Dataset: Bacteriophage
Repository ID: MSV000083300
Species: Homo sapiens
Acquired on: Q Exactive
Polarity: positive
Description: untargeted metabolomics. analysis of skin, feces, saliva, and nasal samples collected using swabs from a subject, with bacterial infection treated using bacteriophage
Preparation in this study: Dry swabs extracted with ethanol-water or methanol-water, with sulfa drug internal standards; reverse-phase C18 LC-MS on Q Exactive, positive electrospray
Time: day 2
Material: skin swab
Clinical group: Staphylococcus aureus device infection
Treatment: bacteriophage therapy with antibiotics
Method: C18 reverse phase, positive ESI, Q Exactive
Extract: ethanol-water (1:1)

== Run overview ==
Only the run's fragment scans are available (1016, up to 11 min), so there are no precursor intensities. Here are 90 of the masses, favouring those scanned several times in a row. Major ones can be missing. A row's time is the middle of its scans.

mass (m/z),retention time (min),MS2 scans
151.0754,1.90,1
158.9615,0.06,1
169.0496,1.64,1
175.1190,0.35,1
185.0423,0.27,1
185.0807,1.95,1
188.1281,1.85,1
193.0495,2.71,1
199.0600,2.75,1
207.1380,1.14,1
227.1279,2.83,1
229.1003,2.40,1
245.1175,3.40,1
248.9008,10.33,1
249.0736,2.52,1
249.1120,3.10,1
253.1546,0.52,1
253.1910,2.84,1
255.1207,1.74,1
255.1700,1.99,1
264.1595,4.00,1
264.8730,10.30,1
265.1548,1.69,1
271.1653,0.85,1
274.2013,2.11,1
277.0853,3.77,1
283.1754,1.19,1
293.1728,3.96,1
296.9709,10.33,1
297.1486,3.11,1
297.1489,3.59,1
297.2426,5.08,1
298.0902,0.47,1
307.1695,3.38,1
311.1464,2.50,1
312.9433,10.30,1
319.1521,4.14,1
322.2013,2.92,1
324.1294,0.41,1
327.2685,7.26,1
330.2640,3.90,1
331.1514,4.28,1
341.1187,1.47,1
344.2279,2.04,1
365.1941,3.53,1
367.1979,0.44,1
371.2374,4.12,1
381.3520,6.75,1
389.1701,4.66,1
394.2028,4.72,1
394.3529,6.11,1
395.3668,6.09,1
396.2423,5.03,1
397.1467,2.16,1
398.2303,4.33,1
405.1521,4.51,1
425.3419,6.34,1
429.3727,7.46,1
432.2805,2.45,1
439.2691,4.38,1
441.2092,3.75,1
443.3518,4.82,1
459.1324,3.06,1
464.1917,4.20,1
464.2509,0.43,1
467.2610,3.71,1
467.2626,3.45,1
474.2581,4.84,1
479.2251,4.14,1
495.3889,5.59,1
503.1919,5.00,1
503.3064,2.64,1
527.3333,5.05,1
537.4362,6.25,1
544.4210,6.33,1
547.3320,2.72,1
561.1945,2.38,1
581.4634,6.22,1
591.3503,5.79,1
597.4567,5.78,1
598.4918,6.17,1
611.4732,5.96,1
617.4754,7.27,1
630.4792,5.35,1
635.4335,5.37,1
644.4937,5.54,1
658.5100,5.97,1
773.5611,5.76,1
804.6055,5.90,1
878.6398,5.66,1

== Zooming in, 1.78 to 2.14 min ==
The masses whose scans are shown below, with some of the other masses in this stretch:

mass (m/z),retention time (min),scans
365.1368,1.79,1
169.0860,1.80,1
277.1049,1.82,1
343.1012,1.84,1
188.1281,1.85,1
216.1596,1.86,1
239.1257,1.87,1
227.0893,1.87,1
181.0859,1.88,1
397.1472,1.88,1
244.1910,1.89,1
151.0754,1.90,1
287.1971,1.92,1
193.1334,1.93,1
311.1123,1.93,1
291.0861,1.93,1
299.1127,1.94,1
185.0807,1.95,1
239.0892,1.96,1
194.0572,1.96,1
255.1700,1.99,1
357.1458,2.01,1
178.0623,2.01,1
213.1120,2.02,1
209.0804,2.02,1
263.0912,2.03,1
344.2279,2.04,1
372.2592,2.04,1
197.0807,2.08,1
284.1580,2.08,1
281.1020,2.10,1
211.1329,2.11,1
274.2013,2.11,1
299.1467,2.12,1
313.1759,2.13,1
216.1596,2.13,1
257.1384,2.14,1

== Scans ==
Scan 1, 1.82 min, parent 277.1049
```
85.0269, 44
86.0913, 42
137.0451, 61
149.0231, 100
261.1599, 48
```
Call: Peaks explained: 149.0231 C8H5O3+, 137.0451 C4H9O5+, 85.0269 C2H6NaO2+. Ion formula probably C13H18NaO5+.

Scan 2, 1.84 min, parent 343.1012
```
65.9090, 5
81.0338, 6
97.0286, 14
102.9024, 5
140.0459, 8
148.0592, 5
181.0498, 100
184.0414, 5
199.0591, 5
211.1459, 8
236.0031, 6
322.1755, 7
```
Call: Ion C15H19O9+, likely [M+H-H2O]+ of C15H20O10; structure open. This scan alone may not settle the call.
Ranked candidates for C15H20O10 [M+H-H2O]+:
- 0.28 COc1cc(C(=O)OCC2OC(O)C(O)C(O)C2O)cc(OC)c1O
- 0.03 Benzoic acid + 1O, 2MeO, O-Hex, COc1cc(C(=O)OC2OC(CO)C(O)C(O)C2O)cc(OC)c1O
- 0.69 none of these

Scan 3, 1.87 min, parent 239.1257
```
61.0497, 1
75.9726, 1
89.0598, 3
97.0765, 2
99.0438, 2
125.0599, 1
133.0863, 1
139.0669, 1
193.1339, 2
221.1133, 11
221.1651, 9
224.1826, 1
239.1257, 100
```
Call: Ion formula probably C11H20NaO4+.

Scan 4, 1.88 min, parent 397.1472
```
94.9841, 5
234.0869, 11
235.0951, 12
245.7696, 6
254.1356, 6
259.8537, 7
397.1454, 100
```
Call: Neutral losses: C6H10O5 to 235.0951. Ion formula probably C17H26NaO9+.
Ranked candidates for C17H26O9 [M+Na]+:
- 0.17 Dihydrosyringin, COc1cc(CCCO)cc(OC)c1OC1OC(CO)C(O)C(O)C1O
- 0.09 CCC(O)c1cc(OC)c(OC2OC(CO)C(O)C(O)C2O)c(OC)c1
- 0.04 COc1cc(CCCO)cc(CO)c1OC1OC(CO)C(O)C(O)C1O
- 0.70 none of these

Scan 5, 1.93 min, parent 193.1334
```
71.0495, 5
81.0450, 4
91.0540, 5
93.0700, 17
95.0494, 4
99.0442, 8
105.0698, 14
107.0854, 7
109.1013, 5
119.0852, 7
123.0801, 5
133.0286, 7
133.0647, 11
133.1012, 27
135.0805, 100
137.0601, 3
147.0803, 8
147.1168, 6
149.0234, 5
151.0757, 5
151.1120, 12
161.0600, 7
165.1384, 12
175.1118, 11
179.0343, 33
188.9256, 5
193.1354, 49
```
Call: The ion is C11H17N2O+.

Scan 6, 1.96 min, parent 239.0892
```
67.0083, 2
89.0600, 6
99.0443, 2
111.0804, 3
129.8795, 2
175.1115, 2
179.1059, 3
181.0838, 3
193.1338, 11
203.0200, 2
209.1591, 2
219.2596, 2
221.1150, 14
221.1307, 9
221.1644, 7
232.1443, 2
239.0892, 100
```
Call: The ion is C10H16NaO5+. This scan alone may not settle the call.

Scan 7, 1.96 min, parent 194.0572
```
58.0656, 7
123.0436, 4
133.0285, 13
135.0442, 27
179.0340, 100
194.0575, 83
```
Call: Likely calcium adduct ion: CaC4H14N2O4+.

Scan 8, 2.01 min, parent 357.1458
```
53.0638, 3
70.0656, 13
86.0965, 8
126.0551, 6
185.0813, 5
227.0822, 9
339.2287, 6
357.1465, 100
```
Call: By mass alone: 126.0551 C6H8NO2+, 86.0965 C5H12N+, 70.0656 C4H8N+. Possible markers: 86.0965 (leucine or isoleucine immonium), 70.0656 (proline immonium).

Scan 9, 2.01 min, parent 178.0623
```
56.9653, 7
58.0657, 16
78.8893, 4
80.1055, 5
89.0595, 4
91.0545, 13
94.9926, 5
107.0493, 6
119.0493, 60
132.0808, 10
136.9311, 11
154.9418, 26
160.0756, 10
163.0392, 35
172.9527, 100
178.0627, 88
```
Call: Likely calcium adduct ion: CaC4H14N2O3+.

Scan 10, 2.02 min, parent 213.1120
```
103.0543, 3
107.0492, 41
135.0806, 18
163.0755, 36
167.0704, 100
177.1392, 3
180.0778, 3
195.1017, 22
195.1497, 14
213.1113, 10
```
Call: Assigned ions: 195.1017 C11H15O3+, 167.0704 C9H11O3+, 163.0755 C10H11O2+, 107.0492 C7H7O+. The ion is C11H17O4+.

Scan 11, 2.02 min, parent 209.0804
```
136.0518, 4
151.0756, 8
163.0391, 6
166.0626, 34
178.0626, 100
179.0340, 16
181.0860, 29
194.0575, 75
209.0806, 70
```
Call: Fragment formulas: 181.0860 C10H13O3+, 179.0340 C9H7O4+, 151.0756 C9H11O2+. The ion is C11H13O4+.

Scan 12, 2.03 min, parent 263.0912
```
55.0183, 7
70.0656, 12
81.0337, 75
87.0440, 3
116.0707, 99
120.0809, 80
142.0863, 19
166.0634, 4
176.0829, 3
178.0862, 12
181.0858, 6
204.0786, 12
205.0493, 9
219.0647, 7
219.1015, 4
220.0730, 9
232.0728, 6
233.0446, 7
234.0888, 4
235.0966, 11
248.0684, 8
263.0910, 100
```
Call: Neutral losses: CO to 235.0966. By mass alone: 142.0863 C7H12NO2+, 120.0809 C8H10N+, 116.0707 C5H10NO2+, 81.0337 C5H5O+, 70.0656 C4H8N+. Possible markers: 120.0809 (phenylalanine immonium).

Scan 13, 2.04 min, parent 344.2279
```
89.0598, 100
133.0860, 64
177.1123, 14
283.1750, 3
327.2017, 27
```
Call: Assigned ions: 327.2017 C14H31O8+, 133.0860 C6H13O3+, 89.0598 C4H9O2+. C14H30O8, seen as [M+NH4]+; assigned to heptaethylene glycol, OCCOCCOCCOCCOCCOCCOCCO.
Ranked candidates for C14H30O8 [M+NH4]+:
- 0.96 heptaethylene glycol, OCCOCCOCCOCCOCCOCCOCCO
- 0.04 none of these

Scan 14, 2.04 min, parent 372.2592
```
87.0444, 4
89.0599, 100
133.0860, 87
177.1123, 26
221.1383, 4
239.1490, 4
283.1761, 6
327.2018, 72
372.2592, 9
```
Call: Ion C16H38NO8+, likely [M+NH4]+ of C16H34O8; structure open.
Ranked candidates for C16H34O8 [M+NH4]+:
- 0.20 CCOCCOCCOCCOCCOCCOCCOCCO
- 0.80 none of these

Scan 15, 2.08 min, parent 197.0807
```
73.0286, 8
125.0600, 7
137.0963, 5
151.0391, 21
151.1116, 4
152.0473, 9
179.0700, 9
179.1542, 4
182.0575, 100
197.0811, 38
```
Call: The ion is C10H13O4+.

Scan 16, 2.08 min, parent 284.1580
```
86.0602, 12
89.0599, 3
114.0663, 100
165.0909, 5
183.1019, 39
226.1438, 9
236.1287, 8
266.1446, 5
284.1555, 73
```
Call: By mass alone: 114.0663 C4H8N3O+, 86.0602 C4H8NO+. Formula candidates: C11H23N3NaO4+, score 0.31.

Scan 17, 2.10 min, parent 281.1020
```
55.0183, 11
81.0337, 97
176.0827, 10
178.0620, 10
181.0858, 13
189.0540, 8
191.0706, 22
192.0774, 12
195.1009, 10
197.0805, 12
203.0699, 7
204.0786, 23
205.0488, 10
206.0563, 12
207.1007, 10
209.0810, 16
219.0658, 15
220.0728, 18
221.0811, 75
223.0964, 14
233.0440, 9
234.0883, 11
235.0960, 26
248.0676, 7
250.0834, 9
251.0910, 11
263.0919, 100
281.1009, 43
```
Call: The ion is C14H17O6+.

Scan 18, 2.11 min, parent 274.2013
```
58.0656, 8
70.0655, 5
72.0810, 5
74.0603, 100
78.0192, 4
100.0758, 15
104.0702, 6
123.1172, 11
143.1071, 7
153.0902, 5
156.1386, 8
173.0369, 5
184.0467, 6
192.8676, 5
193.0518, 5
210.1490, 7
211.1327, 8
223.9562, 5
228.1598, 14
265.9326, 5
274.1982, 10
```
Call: Neutral losses: C2H6O to 228.1598. By mass alone: 156.1386 C9H18NO+, 123.1172 C9H15+, 100.0758 C5H10NO+, 74.0603 C3H8NO+, 58.0656 C3H8N+. Formula candidates: C14H28NO4+, score 0.81.

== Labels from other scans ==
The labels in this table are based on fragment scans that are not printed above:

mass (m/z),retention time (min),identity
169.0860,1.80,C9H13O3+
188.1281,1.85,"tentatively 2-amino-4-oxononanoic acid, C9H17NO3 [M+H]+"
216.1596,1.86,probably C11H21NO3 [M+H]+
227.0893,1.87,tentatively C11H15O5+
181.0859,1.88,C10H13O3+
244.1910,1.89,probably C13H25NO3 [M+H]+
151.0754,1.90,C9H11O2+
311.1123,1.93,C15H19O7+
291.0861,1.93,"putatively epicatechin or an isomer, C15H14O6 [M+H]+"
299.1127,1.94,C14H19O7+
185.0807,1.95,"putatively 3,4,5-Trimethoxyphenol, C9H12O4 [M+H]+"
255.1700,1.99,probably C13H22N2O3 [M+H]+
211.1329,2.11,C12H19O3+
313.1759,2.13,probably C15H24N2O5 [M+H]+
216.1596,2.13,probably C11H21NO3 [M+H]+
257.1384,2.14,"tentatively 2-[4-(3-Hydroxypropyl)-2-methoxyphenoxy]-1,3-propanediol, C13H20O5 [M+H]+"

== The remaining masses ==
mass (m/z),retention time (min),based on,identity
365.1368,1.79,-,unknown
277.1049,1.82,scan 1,tentatively C13H18NaO5+
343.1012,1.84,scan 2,probably C15H20O10 [M+H-H2O]+
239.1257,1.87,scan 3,tentatively C11H20NaO4+
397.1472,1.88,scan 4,tentatively C17H26NaO9+
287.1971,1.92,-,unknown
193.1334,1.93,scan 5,C11H17N2O+
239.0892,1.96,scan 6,probably C10H16NaO5+
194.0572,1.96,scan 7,probably a calcium adduct ion
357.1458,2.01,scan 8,unknown
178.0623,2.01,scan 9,probably a calcium adduct ion
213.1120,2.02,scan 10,C11H17O4+
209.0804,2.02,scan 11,C11H13O4+
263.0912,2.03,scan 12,unknown
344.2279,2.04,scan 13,"heptaethylene glycol, C14H30O8 [M+NH4]+, usually a lab contaminant"
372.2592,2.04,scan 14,"probably C16H34O8 [M+NH4]+, in a PEG-type series, so probably a contaminant"
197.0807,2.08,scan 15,C10H13O4+
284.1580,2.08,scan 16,unknown
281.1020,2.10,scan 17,C14H17O6+
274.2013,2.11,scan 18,unknown
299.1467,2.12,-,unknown